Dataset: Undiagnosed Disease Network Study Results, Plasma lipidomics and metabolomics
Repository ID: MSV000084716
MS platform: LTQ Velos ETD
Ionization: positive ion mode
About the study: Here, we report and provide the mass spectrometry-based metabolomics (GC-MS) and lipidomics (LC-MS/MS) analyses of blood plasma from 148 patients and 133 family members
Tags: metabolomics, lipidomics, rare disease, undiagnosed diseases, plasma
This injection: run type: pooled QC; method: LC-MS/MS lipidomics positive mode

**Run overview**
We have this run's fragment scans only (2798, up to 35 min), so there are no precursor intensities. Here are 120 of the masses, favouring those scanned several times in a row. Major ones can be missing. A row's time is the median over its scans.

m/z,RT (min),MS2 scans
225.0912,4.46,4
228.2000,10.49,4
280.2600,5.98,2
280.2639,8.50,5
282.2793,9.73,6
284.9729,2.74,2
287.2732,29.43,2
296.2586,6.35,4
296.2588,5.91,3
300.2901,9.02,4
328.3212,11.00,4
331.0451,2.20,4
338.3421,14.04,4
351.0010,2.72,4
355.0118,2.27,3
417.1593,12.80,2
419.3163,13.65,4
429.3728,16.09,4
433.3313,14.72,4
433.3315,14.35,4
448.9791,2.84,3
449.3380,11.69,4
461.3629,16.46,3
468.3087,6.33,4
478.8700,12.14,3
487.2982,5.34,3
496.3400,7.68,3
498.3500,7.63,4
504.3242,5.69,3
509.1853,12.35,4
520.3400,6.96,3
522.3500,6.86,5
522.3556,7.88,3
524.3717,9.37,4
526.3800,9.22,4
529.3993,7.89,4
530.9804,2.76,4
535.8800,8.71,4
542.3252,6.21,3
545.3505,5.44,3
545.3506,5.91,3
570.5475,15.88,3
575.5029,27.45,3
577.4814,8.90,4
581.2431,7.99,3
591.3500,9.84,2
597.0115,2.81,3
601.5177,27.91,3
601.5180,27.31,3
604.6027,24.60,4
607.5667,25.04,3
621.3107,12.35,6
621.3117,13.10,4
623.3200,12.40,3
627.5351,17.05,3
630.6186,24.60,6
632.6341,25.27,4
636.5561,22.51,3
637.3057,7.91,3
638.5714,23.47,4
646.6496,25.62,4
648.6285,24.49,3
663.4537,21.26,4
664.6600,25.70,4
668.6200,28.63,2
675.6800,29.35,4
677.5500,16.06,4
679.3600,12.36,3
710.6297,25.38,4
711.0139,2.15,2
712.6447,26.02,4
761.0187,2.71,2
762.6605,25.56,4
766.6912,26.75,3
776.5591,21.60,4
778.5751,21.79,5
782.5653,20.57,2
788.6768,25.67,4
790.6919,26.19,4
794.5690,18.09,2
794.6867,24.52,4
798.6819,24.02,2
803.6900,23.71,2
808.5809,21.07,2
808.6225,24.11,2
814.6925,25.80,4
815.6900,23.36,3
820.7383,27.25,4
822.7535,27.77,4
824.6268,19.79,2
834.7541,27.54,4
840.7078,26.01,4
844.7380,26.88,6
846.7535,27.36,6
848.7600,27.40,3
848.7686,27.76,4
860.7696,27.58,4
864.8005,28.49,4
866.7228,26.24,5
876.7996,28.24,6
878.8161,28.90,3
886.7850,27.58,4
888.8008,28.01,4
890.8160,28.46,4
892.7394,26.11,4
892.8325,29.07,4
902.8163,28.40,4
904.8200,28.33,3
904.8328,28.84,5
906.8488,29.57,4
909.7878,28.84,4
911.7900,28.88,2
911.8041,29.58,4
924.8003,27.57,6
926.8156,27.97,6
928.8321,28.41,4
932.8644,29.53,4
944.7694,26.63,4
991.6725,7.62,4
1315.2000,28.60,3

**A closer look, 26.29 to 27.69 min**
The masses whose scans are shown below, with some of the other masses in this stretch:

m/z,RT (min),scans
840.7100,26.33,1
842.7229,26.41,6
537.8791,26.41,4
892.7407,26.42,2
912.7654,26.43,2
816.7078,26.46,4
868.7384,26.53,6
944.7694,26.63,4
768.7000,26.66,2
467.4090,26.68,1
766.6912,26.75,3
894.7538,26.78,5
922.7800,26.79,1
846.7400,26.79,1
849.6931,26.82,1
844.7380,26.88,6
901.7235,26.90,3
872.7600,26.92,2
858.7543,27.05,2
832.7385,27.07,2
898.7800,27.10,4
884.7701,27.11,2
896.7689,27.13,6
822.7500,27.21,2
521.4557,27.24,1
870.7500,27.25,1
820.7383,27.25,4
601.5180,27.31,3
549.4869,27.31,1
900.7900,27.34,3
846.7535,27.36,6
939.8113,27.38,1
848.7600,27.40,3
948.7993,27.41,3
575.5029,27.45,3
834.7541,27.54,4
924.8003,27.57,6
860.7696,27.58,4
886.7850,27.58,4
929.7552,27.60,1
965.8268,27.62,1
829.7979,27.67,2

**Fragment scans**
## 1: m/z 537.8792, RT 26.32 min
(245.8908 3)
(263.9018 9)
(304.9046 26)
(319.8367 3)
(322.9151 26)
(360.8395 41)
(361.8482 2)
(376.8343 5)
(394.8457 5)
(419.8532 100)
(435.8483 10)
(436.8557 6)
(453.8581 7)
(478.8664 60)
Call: Likely inorganic or metal-containing ion. Confidence 0.80.

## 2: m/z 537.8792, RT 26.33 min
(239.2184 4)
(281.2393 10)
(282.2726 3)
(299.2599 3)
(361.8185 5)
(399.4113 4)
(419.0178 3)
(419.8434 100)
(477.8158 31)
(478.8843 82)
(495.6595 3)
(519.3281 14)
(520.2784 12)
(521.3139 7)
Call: Likely inorganic or metal-containing ion. Confidence 0.80.

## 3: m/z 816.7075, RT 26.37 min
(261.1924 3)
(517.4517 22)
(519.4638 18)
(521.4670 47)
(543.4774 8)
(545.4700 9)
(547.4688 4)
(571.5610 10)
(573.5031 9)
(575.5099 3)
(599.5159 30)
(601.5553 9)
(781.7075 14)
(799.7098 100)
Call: The ion is C51H94NO6+. This scan alone may not settle the call.

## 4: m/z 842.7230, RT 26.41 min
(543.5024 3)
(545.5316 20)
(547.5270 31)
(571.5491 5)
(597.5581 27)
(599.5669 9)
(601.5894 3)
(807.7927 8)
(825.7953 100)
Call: The ion is C53H96NO6+. This scan alone may not settle the call. Much of the strong signal is not assigned to this ion.

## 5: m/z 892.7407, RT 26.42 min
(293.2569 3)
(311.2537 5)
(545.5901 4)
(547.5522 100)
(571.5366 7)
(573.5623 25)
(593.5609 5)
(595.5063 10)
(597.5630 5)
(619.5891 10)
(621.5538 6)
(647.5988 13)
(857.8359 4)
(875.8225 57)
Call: The ion is C57H98NO6+. This scan alone may not settle the call.

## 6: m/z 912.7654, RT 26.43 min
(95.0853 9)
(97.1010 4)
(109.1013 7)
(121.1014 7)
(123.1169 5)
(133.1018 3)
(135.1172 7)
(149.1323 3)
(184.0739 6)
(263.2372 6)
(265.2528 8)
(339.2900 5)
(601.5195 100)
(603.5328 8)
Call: Tentative composition C57H102NO7+.
Fragment ions: 95.0853 C7H11+ | 109.1013 C8H13+ | 121.1014 C9H13+ | 123.1169 C9H15+ | 135.1172 C10H15+ | 263.2372 C18H31O+ | 265.2528 C18H33O+ | 339.2900 C21H39O3+ | 601.5195 C39H69O4+ | 603.5328 C39H71O4+

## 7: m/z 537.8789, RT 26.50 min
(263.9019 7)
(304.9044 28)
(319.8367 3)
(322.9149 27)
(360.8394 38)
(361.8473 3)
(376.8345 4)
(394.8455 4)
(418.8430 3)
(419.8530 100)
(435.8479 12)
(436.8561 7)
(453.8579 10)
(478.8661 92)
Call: Likely inorganic or metal-containing ion. Confidence 0.80.

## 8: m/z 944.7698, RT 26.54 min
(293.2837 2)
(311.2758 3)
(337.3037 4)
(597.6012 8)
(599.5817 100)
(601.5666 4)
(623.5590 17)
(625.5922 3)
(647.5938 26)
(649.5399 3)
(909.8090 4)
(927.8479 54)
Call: Tentative composition C61H102NO6+.

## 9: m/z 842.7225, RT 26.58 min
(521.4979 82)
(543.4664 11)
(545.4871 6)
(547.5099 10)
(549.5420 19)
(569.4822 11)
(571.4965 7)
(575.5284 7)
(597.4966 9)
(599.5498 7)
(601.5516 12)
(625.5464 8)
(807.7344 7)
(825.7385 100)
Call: Tentative composition C53H96NO6+. Confidence 0.80. Likely class: Glycerolipids.
Fragment ions: 521.4979 C37H63N+• | 543.4664 C35H61NO3+• | 547.5099 C36H67O3+ | 549.5420 C40H69+ | 569.4822 C37H63NO3+•

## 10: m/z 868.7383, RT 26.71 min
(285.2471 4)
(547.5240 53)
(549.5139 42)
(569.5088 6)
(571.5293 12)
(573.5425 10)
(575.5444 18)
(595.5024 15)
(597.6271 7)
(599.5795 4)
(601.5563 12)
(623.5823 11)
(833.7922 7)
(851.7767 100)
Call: Tentative composition C55H98NO6+. Confidence 0.79.
Fragment ions: 547.5240 C40H67+ | 571.5293 C35H71O5+ | 575.5444 C41H69N+• | 599.5795 C41H75O2+ | 601.5563 C40H73O3+

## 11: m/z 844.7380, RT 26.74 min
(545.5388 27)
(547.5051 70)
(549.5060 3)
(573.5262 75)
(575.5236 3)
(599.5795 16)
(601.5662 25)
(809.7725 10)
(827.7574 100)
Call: The ion is C53H98NO6+. This scan alone may not settle the call.

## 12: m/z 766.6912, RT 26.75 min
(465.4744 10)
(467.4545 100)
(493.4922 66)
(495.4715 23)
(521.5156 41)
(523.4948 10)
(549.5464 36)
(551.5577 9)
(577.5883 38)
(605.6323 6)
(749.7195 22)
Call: Tentative composition C47H92NO6+.

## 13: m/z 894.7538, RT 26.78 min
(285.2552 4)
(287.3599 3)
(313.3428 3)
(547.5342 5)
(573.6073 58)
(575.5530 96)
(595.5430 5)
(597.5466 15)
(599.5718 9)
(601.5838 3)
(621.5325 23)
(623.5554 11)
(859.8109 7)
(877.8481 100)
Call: Tentative composition C57H100NO6+.

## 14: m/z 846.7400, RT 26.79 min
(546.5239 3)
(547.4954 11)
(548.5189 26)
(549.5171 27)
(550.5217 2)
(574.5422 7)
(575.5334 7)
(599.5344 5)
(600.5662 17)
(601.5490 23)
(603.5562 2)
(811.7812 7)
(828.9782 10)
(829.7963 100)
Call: Tentative composition C53H98NO6+. The selected precursor is its M+2 isotope peak.

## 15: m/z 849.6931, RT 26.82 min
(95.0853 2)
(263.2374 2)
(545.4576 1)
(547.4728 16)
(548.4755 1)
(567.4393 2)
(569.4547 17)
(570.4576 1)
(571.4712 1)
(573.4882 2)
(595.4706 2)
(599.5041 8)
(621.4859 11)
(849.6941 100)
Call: Tentative composition C53H94NaO6+.
Fragment ions: 95.0853 C7H11+ | 263.2374 C18H31O+ | 545.4576 C35H61O4+ | 621.4859 C39H66NaO4+ | 849.6941 precursor

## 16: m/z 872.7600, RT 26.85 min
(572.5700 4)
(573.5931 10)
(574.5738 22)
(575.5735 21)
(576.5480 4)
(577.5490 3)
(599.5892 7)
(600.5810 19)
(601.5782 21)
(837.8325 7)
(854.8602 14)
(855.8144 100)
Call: The ion is C55H100NO6+. The selected precursor is its M+2 isotope peak.

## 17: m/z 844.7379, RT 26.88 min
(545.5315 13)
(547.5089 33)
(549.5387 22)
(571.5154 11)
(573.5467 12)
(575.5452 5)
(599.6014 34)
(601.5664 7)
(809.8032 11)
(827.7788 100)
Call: Tentative composition C53H98NO6+. Confidence 0.72.
Fragment ions: 545.5315 C37H69O2+ | 547.5089 C36H67O3+ | 549.5387 C40H69+ | 573.5467 C35H73O5+ | 599.6014 C41H77NO+•

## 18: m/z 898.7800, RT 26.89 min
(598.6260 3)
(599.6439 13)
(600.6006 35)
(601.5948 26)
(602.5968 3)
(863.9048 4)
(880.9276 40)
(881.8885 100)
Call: Tentative composition C57H104NO6+. This scan alone may not settle the call. Much of the strong signal is not assigned to this ion.

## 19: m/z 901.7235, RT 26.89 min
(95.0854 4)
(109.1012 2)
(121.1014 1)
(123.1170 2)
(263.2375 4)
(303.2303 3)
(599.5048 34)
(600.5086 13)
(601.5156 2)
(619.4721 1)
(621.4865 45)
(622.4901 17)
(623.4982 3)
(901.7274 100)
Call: Tentative composition C57H98NaO6+.
Fragment ions: 95.0854 C7H11+ | 109.1012 C8H13+ | 123.1170 C9H15+ | 263.2375 C18H31O+ | 303.2303 C18H32NaO2+ | 599.5048 C39H67O4+ | 601.5156 C37H70NaO4+ | 623.4982 C39H68NaO4+ | 901.7274 precursor

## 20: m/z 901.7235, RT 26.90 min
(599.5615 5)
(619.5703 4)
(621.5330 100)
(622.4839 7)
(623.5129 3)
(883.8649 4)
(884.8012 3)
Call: The ion is C57H98NaO6+. This scan alone may not settle the call.

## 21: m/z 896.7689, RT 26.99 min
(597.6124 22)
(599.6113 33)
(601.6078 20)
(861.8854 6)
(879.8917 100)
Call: Tentative composition C57H102NO6+. Much of the strong signal is not assigned to this ion.

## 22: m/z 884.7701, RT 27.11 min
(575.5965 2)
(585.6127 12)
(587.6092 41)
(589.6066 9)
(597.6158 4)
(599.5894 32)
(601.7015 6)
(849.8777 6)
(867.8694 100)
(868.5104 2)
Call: Tentative composition C56H102NO6+. This scan alone may not settle the call. Much of the strong signal is not assigned to this ion.

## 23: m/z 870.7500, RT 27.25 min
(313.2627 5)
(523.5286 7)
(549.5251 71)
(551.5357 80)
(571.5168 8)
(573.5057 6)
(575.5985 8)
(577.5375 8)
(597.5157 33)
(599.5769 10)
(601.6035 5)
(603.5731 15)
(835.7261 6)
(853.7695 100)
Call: Tentative composition C55H100NO6+. This scan alone may not settle the call.

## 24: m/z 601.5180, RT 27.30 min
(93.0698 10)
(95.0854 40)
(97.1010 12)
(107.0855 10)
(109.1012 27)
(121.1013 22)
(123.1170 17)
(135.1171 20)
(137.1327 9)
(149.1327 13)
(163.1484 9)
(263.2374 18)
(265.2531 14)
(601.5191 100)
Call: Tentative composition C39H69O4+. Confidence 0.85.
Fragment ions: 93.0698 C7H9+ | 95.0854 C7H11+ | 97.1010 C7H13+ | 107.0855 C8H11+ | 109.1012 C8H13+ | 121.1013 C9H13+ | 123.1170 C9H15+ | 135.1171 C10H15+ | 137.1327 C10H17+ | 149.1327 C11H17+ | 163.1484 C12H19+ | 263.2374 C18H31O+ | 265.2531 C18H33O+ | 601.5191 precursor

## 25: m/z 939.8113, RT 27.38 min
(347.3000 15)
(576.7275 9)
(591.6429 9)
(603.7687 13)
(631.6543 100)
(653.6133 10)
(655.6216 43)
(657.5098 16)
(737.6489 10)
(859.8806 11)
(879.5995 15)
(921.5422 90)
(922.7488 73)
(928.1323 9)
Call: Tentative composition C59H107N2O6+. Another ion of the same compound would help confirm this.

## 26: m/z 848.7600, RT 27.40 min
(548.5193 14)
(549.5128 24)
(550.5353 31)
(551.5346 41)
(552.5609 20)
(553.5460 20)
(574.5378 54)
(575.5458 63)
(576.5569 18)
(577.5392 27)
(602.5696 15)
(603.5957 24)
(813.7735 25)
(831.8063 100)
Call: Tentative composition C53H100NO6+. The selected precursor is its M+2 isotope peak.

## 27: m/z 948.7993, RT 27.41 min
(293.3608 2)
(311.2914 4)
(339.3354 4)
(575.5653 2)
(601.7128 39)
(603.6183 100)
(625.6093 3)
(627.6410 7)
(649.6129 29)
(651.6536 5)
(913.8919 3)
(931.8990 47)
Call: Tentative composition C61H106NO6+. This scan alone may not settle the call.

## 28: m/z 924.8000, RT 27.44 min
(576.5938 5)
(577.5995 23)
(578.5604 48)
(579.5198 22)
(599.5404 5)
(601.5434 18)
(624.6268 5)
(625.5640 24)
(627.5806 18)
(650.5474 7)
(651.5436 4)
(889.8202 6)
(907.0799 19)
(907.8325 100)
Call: Tentative composition C59H106NO6+.

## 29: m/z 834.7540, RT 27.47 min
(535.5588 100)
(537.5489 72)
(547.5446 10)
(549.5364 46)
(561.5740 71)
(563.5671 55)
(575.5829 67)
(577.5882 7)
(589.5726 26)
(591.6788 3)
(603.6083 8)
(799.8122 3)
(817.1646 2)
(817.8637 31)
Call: Tentative composition C52H100NO6+.

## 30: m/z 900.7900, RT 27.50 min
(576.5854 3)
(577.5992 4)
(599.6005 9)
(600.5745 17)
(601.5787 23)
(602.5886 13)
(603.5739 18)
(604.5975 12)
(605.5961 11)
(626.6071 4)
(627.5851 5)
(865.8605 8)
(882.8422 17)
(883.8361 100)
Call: Tentative composition C57H104NO6+. The selected precursor is its M+2 isotope peak.

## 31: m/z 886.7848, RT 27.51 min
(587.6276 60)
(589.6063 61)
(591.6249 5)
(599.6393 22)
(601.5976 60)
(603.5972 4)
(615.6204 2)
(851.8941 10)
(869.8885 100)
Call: The ion is C56H104NO6+. This scan alone may not settle the call. Much of the strong signal is not assigned to this ion.

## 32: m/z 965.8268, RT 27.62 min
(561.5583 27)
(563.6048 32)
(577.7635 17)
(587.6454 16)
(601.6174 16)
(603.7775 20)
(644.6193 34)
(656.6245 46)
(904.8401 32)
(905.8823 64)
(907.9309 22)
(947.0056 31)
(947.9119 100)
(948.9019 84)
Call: Tentative composition C61H109N2O6+. Another ion of the same compound would help confirm this.

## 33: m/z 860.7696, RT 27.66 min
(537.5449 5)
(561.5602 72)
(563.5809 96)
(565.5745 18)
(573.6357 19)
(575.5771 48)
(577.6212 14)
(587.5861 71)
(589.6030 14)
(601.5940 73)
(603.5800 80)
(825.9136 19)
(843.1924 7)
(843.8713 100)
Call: Tentative composition C54H102NO6+.

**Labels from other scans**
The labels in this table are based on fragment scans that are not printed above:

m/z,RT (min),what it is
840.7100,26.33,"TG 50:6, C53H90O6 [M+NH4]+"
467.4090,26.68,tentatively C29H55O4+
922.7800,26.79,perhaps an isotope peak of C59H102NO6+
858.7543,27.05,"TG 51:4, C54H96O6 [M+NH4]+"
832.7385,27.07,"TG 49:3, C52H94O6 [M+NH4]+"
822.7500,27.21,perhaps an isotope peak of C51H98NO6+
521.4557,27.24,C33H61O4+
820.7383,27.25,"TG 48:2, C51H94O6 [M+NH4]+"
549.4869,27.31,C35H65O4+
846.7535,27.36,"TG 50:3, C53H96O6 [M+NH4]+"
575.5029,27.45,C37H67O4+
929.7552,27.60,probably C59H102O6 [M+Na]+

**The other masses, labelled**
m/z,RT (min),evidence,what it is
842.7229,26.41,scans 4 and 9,probably C53H96NO6+ (the spectrum may be mixed)
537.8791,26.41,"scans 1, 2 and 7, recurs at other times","probably an inorganic or metal-containing ion (perhaps background, or a peak's tail)"
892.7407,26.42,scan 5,probably C57H98NO6+
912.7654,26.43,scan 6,tentatively C57H102NO7+
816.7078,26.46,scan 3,probably C51H94NO6+
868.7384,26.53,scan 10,tentatively C55H98NO6+
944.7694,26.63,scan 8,tentatively C61H102NO6+
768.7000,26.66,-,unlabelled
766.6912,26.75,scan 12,tentatively C47H92NO6+
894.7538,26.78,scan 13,tentatively C57H100NO6+
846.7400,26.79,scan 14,perhaps an isotope peak of C53H98NO6+
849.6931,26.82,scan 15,tentatively C53H94NaO6+
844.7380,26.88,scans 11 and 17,probably C53H98NO6+
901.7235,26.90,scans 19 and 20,tentatively C57H98NaO6+
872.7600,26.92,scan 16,perhaps an isotope peak of C55H100NO6+
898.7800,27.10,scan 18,tentatively C57H104NO6+ (the spectrum may be mixed)
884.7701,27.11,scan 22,tentatively C56H102NO6+ (the spectrum may be mixed)
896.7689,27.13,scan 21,tentatively C57H102NO6+ (the spectrum may be mixed)
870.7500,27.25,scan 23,tentatively C55H100NO6+
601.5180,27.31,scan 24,tentatively C39H69O4+
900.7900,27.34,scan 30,perhaps an isotope peak of C57H104NO6+
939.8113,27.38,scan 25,tentatively C59H107N2O6+
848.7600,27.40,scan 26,perhaps an isotope peak of C53H100NO6+
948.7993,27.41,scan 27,tentatively C61H106NO6+
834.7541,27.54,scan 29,tentatively C52H100NO6+
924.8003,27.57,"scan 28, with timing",probably [M+NH4]+ of the molecule that gives 929.7552 (C59H102O6)
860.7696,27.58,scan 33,tentatively C54H102NO6+
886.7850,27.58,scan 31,probably C56H104NO6+ (the spectrum may be mixed)
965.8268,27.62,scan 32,tentatively C61H109N2O6+
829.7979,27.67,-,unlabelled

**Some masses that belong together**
- At 27.60 min, 2 masses probably come from one molecule, C59H102O6: 929.7552 [M+Na]+ and 924.8003 [M+NH4]+.